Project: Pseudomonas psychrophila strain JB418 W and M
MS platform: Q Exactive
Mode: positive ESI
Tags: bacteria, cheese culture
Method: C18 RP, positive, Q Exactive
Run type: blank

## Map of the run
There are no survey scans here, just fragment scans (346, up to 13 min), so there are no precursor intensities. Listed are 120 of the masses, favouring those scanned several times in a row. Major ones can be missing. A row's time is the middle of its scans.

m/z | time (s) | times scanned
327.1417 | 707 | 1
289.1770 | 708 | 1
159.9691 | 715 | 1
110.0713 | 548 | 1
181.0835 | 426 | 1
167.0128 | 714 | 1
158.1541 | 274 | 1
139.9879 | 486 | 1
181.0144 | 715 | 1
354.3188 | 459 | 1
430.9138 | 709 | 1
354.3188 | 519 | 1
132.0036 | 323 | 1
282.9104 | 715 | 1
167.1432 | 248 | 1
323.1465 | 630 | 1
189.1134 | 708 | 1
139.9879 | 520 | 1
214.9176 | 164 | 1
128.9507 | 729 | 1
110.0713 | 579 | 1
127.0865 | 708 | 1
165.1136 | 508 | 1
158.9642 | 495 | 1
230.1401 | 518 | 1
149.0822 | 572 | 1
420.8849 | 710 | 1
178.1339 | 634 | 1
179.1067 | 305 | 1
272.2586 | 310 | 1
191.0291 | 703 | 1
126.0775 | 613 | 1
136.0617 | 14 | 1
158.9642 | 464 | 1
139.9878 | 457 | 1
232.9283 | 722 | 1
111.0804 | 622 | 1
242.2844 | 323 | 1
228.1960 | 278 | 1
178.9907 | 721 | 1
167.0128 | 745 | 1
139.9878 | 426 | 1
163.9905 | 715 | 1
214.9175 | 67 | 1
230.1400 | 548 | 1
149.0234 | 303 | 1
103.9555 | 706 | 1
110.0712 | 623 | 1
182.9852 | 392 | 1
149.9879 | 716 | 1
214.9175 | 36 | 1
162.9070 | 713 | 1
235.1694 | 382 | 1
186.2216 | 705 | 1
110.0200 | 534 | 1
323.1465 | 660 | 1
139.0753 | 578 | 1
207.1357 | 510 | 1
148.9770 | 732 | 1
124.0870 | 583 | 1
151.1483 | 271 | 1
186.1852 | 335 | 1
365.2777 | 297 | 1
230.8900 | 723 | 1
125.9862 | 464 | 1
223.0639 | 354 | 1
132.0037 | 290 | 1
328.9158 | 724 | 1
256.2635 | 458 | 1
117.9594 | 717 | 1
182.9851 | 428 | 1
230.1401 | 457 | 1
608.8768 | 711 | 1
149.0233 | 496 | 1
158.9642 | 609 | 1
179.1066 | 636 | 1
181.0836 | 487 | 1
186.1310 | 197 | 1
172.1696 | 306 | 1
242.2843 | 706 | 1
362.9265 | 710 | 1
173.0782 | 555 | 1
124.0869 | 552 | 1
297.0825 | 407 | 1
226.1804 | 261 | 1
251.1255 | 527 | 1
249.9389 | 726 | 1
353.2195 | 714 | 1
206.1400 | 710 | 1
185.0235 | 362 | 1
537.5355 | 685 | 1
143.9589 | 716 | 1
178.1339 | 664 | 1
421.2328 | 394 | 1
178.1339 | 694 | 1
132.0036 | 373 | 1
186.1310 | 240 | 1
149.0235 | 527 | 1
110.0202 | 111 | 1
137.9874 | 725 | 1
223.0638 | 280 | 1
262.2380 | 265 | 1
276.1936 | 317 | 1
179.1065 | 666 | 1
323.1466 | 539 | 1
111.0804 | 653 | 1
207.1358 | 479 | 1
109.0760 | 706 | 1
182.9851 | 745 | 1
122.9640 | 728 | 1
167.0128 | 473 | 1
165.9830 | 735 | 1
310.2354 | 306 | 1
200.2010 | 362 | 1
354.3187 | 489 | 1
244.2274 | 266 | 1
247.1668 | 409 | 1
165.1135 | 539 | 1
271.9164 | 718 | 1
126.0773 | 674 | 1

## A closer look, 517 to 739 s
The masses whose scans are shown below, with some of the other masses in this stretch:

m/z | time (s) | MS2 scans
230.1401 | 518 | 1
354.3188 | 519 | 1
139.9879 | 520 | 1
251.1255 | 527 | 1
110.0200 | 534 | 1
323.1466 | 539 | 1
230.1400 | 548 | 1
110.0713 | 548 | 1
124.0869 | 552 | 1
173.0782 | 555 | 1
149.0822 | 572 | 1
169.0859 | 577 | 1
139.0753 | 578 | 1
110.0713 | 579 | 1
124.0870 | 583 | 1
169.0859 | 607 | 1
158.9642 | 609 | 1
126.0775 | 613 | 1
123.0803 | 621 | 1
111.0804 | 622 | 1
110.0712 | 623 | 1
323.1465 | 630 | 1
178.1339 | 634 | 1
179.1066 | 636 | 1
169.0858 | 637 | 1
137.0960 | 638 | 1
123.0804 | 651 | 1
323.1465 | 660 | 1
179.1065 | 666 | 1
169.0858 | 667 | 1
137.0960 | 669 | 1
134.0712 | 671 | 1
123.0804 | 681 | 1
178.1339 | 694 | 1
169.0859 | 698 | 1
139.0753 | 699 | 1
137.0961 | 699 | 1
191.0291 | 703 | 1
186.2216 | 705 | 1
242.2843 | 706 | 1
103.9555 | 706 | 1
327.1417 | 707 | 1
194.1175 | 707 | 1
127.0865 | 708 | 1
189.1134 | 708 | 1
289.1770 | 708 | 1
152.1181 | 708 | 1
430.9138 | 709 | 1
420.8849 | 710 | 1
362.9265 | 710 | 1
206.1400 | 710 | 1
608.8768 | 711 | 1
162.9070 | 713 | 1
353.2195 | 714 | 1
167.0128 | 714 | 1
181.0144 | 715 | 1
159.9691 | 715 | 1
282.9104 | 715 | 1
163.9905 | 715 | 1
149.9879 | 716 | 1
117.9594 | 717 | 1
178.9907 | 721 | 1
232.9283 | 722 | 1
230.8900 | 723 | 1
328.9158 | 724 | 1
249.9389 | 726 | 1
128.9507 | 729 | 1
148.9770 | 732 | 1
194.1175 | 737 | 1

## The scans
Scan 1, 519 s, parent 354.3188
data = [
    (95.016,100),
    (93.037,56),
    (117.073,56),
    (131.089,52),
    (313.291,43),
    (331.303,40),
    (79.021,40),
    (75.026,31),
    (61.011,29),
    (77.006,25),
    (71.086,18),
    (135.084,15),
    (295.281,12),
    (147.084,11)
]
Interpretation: Small ions: 71.086 C5H11+. No confident formula. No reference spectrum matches.

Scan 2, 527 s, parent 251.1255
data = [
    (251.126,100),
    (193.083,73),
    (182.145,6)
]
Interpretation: Ion formula C12H20NaO4+; adduct and structure open. A better scan would help confirm this.
Peaks:
- 193.083 = C9H14NaO3+ (loss of C3H6O)
- 251.126 = C12H20NaO4+ (precursor)

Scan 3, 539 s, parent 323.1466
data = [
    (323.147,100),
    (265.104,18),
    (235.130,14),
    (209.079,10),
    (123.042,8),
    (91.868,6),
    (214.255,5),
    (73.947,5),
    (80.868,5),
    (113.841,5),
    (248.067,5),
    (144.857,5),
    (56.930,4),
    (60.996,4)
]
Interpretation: Ion formula probably C15H24NaO6+.
Peaks:
- 123.042 = C5H8NaO2+
- 209.079 = C9H14NaO4+
- 235.130 = C12H20NaO3+ (loss of C3H4O3)
- 265.104 = C12H18NaO5+ (loss of C3H6O)
- 323.147 = C15H24NaO6+ (precursor)

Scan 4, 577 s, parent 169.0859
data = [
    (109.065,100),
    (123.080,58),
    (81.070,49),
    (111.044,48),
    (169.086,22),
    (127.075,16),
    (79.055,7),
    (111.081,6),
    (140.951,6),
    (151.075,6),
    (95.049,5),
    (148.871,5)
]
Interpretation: Ion C9H13O3+, likely [M+H]+ of C9H12O3; structure open.
Structure candidates for C9H12O3 [M+H]+, most likely first:
- 0.40 3-methyl-2-(3-oxobutyl)-2H-furan-5-one, CC(=O)CCC1OC(=O)C=C1C
- 0.10 3,5-dimethyl-5-(2-oxopropyl)furan-2-one, CC(=O)CC1(C)C=C(C)C(=O)O1
- 0.05 CC(=O)CCC1=C(C)COC1=O (in silico)
- 0.45 none of these
Peaks:
- 79.055 = C6H7+ (loss of C3H6O3)
- 81.070 = C6H9+ (loss of C3H4O3)
- 95.049 = C6H7O+ (loss of C3H6O2)
- 109.065 = C7H9O+ (loss of C2H4O2)
- 111.044 = C6H7O2+ (loss of C3H6O)
- 111.081 = C7H11O+ (loss of C2H2O2)
- 123.080 = C8H11O+ (loss of CH2O2)
- 127.075 = C7H11O2+ (loss of C2H2O)
- 151.075 = C9H11O2+ (loss of H2O)
- 169.086 = C9H13O3+ (precursor)

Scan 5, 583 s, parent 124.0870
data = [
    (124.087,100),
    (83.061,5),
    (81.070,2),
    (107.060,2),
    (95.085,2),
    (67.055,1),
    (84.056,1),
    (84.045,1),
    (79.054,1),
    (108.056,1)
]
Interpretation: Ion formula C6H10N3+; adduct and structure open. Likely class: Diazines.
Peaks:
- 67.055 = C5H7+ (loss of CH3N3)
- 83.061 = C4H7N2+ (loss of C2H3N)
- 84.056 = C3H6N3+ (loss of C3H4)
- 107.060 = C6H7N2+ (loss of NH3)
- 108.056 = C5H6N3+ (loss of CH4)
- 124.087 = C6H10N3+ (precursor)

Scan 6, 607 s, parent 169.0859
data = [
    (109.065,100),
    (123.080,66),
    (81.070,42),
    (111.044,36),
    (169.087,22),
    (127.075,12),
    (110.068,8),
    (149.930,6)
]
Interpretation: Ion C9H13O3+, likely [M+H]+ of C9H12O3; structure open.
Structure candidates for C9H12O3 [M+H]+, most likely first:
- 0.40 3-methyl-2-(3-oxobutyl)-2H-furan-5-one, CC(=O)CCC1OC(=O)C=C1C
- 0.10 3,5-dimethyl-5-(2-oxopropyl)furan-2-one, CC(=O)CC1(C)C=C(C)C(=O)O1
- 0.05 CC(=O)CCC1=C(C)COC1=O (in silico)
- 0.45 none of these
Peaks:
- 81.070 = C6H9+ (loss of C3H4O3)
- 109.065 = C7H9O+ (loss of C2H4O2)
- 111.044 = C6H7O2+ (loss of C3H6O)
- 123.080 = C8H11O+ (loss of CH2O2)
- 127.075 = C7H11O2+ (loss of C2H2O)
- 169.087 = C9H13O3+ (precursor)

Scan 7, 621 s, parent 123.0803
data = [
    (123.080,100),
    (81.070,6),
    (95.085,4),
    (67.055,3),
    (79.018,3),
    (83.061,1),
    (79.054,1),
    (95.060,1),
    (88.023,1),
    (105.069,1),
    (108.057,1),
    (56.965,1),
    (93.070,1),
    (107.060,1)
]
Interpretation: Ion C8H11O+, likely [M+H]+ of C8H10O; structure open. Likely class: Phenols.
Structure candidates for C8H10O [M+H]+, most likely first:
- 0.08 3,4-Xylenol, Cc1ccc(O)cc1C
- 0.06 2,6-Xylenol, Cc1cccc(C)c1O
- 0.05 4-Ethylphenol, CCc1ccc(O)cc1
- 0.04 2,4-dimethylphenol, Cc1ccc(O)c(C)c1
- 0.04 2,3-dimethylphenol, Cc1cccc(O)c1C
- 0.73 none of these
Peaks:
- 67.055 = C5H7+ (loss of C3H4O)
- 79.018 = C5H3O+ (loss of C3H8)
- 79.054 = C6H7+ (loss of C2H4O)
- 81.070 = C6H9+ (loss of C2H2O)
- 93.070 = C7H9+ (loss of CH2O)
- 95.085 = C7H11+ (loss of CO)
- 105.069 = C8H9+ (loss of H2O)
- 108.057 = C7H8O+•
- 123.080 = C8H11O+ (precursor)

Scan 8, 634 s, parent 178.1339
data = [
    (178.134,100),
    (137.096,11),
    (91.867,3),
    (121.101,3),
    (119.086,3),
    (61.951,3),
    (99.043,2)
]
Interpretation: Small ions: 137.096 C9H13O+, 121.101 C9H13+, 119.086 C9H11+. No confident formula. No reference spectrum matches.

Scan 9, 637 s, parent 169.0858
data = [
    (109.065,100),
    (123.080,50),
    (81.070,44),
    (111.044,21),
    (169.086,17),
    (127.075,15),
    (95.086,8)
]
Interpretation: Ion C9H13O3+, likely [M+H]+ of C9H12O3; structure open.
Structure candidates for C9H12O3 [M+H]+, most likely first:
- 0.16 3-methyl-2-(3-oxobutyl)-2H-furan-5-one, CC(=O)CCC1OC(=O)C=C1C
- 0.08 CC(=O)CCC1=C(C)COC1=O (in silico)
- 0.05 3,5-dimethyl-5-(2-oxopropyl)furan-2-one, CC(=O)CC1(C)C=C(C)C(=O)O1
- 0.03 2-(3-oxobutyl)cyclopentane-1,3-dione, CC(=O)CCC1C(=O)CCC1=O
- 0.68 none of these
Peaks:
- 81.070 = C6H9+ (loss of C3H4O3)
- 95.086 = C7H11+ (loss of C2H2O3)
- 109.065 = C7H9O+ (loss of C2H4O2)
- 111.044 = C6H7O2+ (loss of C3H6O)
- 123.080 = C8H11O+ (loss of CH2O2)
- 127.075 = C7H11O2+ (loss of C2H2O)
- 169.086 = C9H13O3+ (precursor)

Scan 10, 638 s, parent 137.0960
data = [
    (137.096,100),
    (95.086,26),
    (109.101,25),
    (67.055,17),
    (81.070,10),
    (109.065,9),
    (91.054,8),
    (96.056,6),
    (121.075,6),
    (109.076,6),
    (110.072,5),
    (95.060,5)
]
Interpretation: Ion formula C9H13O+; adduct and structure open.
Structure candidates for C9H12O [M+H]+, most likely first:
- 0.05 4-Ethyl-2-methylphenol, CCc1ccc(O)c(C)c1
- 0.04 2-Ethyl-6-methylphenol, CCc1cccc(C)c1O
- 0.04 Cc1ccc(C(C)O)cc1
- 0.03 2-Ethyl-4-methylphenol, CCc1cc(C)ccc1O
- 0.84 none of these
Peaks:
- 67.055 = C5H7+ (loss of C4H6O)
- 81.070 = C6H9+ (loss of C3H4O)
- 91.054 = C7H7+ (loss of C2H6O)
- 95.086 = C7H11+ (loss of C2H2O)
- 109.065 = C7H9O+ (loss of C2H4)
- 109.101 = C8H13+ (loss of CO)
- 137.096 = C9H13O+ (precursor)

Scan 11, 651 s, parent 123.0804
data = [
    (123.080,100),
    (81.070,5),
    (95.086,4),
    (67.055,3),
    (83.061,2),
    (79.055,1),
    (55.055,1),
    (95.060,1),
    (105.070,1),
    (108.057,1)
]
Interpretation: Ion C8H11O+, likely [M+H]+ of C8H10O; structure open. Likely class: Phenols.
Structure candidates for C8H10O [M+H]+, most likely first:
- 0.08 3,4-Xylenol, Cc1ccc(O)cc1C
- 0.06 2,6-Xylenol, Cc1cccc(C)c1O
- 0.05 4-Ethylphenol, CCc1ccc(O)cc1
- 0.04 2,4-dimethylphenol, Cc1ccc(O)c(C)c1
- 0.04 2,3-dimethylphenol, Cc1cccc(O)c1C
- 0.73 none of these
Peaks:
- 55.055 = C4H7+ (loss of C4H4O)
- 67.055 = C5H7+ (loss of C3H4O)
- 79.055 = C6H7+ (loss of C2H4O)
- 81.070 = C6H9+ (loss of C2H2O)
- 95.086 = C7H11+ (loss of CO)
- 105.070 = C8H9+ (loss of H2O)
- 108.057 = C7H8O+•
- 123.080 = C8H11O+ (precursor)

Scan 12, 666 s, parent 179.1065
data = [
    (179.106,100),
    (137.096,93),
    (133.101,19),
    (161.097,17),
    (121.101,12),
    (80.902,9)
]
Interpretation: Ion formula C11H15O2+; adduct and structure open.
Peaks:
- 121.101 = C9H13+ (loss of C2H2O2)
- 133.101 = C10H13+ (loss of CH2O2)
- 137.096 = C9H13O+ (loss of C2H2O)
- 161.097 = C11H13O+ (loss of H2O)
- 179.106 = C11H15O2+ (precursor)

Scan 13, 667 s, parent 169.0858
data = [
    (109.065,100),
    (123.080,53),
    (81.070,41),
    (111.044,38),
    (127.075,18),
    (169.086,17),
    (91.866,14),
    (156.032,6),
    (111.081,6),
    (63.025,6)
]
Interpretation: Ion C9H13O3+, likely [M+H]+ of C9H12O3; structure open.
Structure candidates for C9H12O3 [M+H]+, most likely first:
- 0.40 3-methyl-2-(3-oxobutyl)-2H-furan-5-one, CC(=O)CCC1OC(=O)C=C1C
- 0.10 3,5-dimethyl-5-(2-oxopropyl)furan-2-one, CC(=O)CC1(C)C=C(C)C(=O)O1
- 0.05 CC(=O)CCC1=C(C)COC1=O (in silico)
- 0.45 none of these
Peaks:
- 81.070 = C6H9+ (loss of C3H4O3)
- 109.065 = C7H9O+ (loss of C2H4O2)
- 111.044 = C6H7O2+ (loss of C3H6O)
- 111.081 = C7H11O+ (loss of C2H2O2)
- 123.080 = C8H11O+ (loss of CH2O2)
- 127.075 = C7H11O2+ (loss of C2H2O)
- 169.086 = C9H13O3+ (precursor)

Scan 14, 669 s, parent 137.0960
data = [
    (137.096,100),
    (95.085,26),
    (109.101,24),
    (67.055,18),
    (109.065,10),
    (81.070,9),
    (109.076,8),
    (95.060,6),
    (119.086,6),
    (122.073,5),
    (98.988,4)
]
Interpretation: Ion formula C9H13O+; adduct and structure open.
Peaks:
- 67.055 = C5H7+ (loss of C4H6O)
- 81.070 = C6H9+ (loss of C3H4O)
- 95.085 = C7H11+ (loss of C2H2O)
- 109.065 = C7H9O+ (loss of C2H4)
- 109.101 = C8H13+ (loss of CO)
- 119.086 = C9H11+ (loss of H2O)
- 122.073 = C8H10O+•
- 137.096 = C9H13O+ (precursor)

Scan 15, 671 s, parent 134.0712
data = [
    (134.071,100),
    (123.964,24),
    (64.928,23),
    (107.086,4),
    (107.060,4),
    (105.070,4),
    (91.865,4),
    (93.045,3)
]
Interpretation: Ion formula C7H8N3+; adduct and structure open.

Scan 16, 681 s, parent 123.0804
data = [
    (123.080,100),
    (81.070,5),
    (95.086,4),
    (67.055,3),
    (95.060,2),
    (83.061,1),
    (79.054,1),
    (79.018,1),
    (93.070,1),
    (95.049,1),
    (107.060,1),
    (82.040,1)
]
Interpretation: Ion C8H11O+, likely [M+H]+ of C8H10O; structure open. Likely class: Phenols.
Structure candidates for C8H10O [M+H]+, most likely first:
- 0.08 3,4-Xylenol, Cc1ccc(O)cc1C
- 0.06 2,6-Xylenol, Cc1cccc(C)c1O
- 0.05 4-Ethylphenol, CCc1ccc(O)cc1
- 0.04 2,4-dimethylphenol, Cc1ccc(O)c(C)c1
- 0.04 2,3-dimethylphenol, Cc1cccc(O)c1C
- 0.73 none of these
Peaks:
- 67.055 = C5H7+ (loss of C3H4O)
- 79.018 = C5H3O+ (loss of C3H8)
- 79.054 = C6H7+ (loss of C2H4O)
- 81.070 = C6H9+ (loss of C2H2O)
- 93.070 = C7H9+ (loss of CH2O)
- 95.049 = C6H7O+ (loss of C2H4)
- 95.086 = C7H11+ (loss of CO)
- 123.080 = C8H11O+ (precursor)

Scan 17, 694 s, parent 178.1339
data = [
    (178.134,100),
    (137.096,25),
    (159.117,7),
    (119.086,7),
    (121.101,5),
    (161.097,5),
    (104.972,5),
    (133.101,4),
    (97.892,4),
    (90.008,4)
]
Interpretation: Small ions: 137.096 C9H13O+, 133.101 C10H13+, 121.101 C9H13+, 119.086 C9H11+. No confident formula. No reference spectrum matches.

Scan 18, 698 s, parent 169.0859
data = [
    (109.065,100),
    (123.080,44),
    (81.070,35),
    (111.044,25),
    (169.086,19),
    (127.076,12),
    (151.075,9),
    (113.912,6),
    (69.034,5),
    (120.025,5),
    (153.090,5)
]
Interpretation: Ion C9H13O3+, likely [M+H]+ of C9H12O3; structure open.
Structure candidates for C9H12O3 [M+H]+, most likely first:
- 0.40 3-methyl-2-(3-oxobutyl)-2H-furan-5-one, CC(=O)CCC1OC(=O)C=C1C
- 0.10 3,5-dimethyl-5-(2-oxopropyl)furan-2-one, CC(=O)CC1(C)C=C(C)C(=O)O1
- 0.05 CC(=O)CCC1=C(C)COC1=O (in silico)
- 0.45 none of these
Peaks:
- 69.034 = C4H5O+
- 81.070 = C6H9+ (loss of C3H4O3)
- 109.065 = C7H9O+ (loss of C2H4O2)
- 111.044 = C6H7O2+ (loss of C3H6O)
- 123.080 = C8H11O+ (loss of CH2O2)
- 127.076 = C7H11O2+ (loss of C2H2O)
- 151.075 = C9H11O2+ (loss of H2O)
- 169.086 = C9H13O3+ (precursor)

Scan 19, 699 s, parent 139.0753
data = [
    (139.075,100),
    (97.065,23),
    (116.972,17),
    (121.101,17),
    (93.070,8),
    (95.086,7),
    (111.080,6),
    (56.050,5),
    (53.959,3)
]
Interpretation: Ion formula C8H11O2+; adduct and structure open.
Structure candidates for C8H10O2 [M+H]+, most likely first:
- 0.05 Anisyl alcohol, COc1ccc(CO)cc1
- 0.04 [(E)-hex-2-en-4-ynyl] acetate, CC#CC=CCOC(C)=O
- 0.03 3-Acetyl-2,5-dimethylfuran, CC(=O)c1cc(C)oc1C
- 0.88 none of these
Peaks:
- 93.070 = C7H9+ (loss of CH2O2)
- 95.086 = C7H11+ (loss of CO2)
- 97.065 = C6H9O+ (loss of C2H2O)
- 111.080 = C7H11O+ (loss of CO)
- 139.075 = C8H11O2+ (precursor)

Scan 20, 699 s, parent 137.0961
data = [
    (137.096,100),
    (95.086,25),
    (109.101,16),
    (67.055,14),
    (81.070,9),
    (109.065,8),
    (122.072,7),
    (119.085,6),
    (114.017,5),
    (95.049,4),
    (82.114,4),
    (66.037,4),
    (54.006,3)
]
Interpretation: Ion formula C9H13O+; adduct and structure open.
Structure candidates for C9H12O [M+H]+, most likely first:
- 0.05 4-Ethyl-2-methylphenol, CCc1ccc(O)c(C)c1
- 0.04 2-Ethyl-6-methylphenol, CCc1cccc(C)c1O
- 0.04 Cc1ccc(C(C)O)cc1
- 0.03 2-Ethyl-4-methylphenol, CCc1cc(C)ccc1O
- 0.84 none of these
Peaks:
- 67.055 = C5H7+ (loss of C4H6O)
- 81.070 = C6H9+ (loss of C3H4O)
- 95.049 = C6H7O+ (loss of C3H6)
- 95.086 = C7H11+ (loss of C2H2O)
- 109.065 = C7H9O+ (loss of C2H4)
- 109.101 = C8H13+ (loss of CO)
- 119.085 = C9H11+ (loss of H2O)
- 122.072 = C8H10O+•
- 137.096 = C9H13O+ (precursor)

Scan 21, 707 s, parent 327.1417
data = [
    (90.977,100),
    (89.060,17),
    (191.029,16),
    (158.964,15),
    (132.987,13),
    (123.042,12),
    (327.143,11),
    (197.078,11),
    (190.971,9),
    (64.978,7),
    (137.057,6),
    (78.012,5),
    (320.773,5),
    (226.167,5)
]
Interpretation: Ion formula probably C14H24NaO7+. The call may need more than this one scan. Some main peaks are unassigned, so the spectrum may be mixed.

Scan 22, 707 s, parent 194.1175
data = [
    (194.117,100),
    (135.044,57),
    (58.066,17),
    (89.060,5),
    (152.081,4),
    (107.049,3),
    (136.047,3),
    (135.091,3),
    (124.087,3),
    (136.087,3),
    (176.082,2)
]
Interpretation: Ion formula C11H16NO2+; adduct and structure open.
Structure candidates for C11H16NO2 [M]+, most likely first:
- 0.41 (4-carboxyphenyl)methyl-trimethylazanium, C[N+](C)(C)Cc1ccc(C(=O)O)cc1
- 0.59 none of these
Peaks:
- 58.066 = C3H8N+
- 107.049 = C7H7O+ (loss of C4H9NO)
- 135.044 = C8H7O2+ (loss of C3H9N)
- 194.117 = C11H16NO2+ (precursor)

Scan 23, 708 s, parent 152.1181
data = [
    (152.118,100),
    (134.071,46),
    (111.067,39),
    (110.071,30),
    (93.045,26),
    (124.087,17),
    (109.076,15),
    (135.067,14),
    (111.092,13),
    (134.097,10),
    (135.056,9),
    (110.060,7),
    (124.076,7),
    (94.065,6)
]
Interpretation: Ion formula probably C8H14N3+.

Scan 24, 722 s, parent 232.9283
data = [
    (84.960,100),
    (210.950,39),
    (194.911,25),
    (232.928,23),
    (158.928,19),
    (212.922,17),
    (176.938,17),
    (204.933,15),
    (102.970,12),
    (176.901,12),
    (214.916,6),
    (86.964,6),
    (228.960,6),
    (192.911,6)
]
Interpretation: Reads as inorganic or metal-containing ion.

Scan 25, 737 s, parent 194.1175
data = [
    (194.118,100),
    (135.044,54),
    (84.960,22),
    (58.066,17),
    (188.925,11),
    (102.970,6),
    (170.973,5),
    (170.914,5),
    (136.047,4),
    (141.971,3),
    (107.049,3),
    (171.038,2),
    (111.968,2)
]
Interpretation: Ion formula C11H16NO2+; adduct and structure open.
Structure candidates for C11H16NO2 [M]+, most likely first:
- 0.32 (4-carboxyphenyl)methyl-trimethylazanium, C[N+](C)(C)Cc1ccc(C(=O)O)cc1
- 0.05 (3-carboxyphenyl)methyl-trimethylazanium, C[N+](C)(C)Cc1cccc(C(=O)O)c1
- 0.63 none of these
Peaks:
- 58.066 = C3H8N+
- 107.049 = C7H7O+ (loss of C4H9NO)
- 135.044 = C8H7O2+ (loss of C3H9N)
- 194.118 = C11H16NO2+ (precursor)

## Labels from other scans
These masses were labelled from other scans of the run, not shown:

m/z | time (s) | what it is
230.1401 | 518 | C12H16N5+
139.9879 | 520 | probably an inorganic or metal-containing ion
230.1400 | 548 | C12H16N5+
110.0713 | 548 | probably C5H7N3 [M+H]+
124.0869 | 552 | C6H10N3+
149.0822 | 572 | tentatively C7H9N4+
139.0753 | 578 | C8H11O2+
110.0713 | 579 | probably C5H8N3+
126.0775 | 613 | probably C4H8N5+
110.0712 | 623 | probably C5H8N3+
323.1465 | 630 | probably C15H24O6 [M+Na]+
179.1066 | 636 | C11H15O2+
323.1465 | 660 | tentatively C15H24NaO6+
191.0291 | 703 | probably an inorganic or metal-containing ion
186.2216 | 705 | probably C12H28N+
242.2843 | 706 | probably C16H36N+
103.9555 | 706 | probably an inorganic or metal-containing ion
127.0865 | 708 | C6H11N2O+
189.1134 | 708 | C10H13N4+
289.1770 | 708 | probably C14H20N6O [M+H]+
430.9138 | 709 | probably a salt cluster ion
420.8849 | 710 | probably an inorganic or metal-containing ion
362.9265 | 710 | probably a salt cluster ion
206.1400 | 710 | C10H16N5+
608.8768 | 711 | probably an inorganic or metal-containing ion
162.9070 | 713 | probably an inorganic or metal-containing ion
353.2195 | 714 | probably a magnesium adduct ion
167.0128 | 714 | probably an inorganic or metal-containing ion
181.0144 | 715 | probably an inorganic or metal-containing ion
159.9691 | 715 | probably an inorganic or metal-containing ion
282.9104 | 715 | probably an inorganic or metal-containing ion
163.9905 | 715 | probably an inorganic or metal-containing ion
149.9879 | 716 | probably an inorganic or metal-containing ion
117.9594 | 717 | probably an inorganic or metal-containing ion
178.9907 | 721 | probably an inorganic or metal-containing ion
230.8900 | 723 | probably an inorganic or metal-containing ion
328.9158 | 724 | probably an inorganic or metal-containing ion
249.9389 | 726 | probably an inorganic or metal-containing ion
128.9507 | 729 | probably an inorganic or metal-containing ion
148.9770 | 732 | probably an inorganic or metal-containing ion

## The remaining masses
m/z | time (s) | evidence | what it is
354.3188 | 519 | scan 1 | unknown
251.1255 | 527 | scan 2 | probably C12H20NaO4+
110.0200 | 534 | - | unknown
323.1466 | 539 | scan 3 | tentatively C15H24NaO6+
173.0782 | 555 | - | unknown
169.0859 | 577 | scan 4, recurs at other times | probably C9H12O3 [M+H]+ (perhaps background, or a peak's tail)
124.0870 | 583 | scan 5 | C6H10N3+
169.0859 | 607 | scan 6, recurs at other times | probably C9H12O3 [M+H]+ (perhaps background, or a peak's tail)
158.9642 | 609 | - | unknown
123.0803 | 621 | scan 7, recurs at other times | probably C8H10O [M+H]+ (perhaps background, or a peak's tail)
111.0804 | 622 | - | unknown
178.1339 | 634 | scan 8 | unknown
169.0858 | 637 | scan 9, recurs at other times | probably C9H12O3 [M+H]+ (perhaps background, or a peak's tail)
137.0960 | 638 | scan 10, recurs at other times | C9H13O+ (perhaps background, or a peak's tail)
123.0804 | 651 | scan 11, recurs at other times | probably C8H10O [M+H]+ (perhaps background, or a peak's tail)
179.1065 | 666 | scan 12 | C11H15O2+
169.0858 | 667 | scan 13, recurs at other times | probably C9H12O3 [M+H]+ (perhaps background, or a peak's tail)
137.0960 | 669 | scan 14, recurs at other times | C9H13O+ (perhaps background, or a peak's tail)
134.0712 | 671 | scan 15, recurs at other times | probably C7H8N3+ (perhaps background, or a peak's tail)
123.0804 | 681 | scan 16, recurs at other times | probably C8H10O [M+H]+ (perhaps background, or a peak's tail)
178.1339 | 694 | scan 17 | unknown
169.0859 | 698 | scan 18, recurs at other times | probably C9H12O3 [M+H]+ (perhaps background, or a peak's tail)
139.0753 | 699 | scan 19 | C8H11O2+
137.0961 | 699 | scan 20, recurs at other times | C9H13O+ (perhaps background, or a peak's tail)
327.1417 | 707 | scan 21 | tentatively C14H24NaO7+ (the spectrum may be mixed)
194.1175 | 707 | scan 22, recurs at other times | C11H16NO2+ (perhaps background, or a peak's tail)
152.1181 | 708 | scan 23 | tentatively C8H14N3+
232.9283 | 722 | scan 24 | probably an inorganic or metal-containing ion
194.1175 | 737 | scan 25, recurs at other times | C11H16NO2+ (perhaps background, or a peak's tail)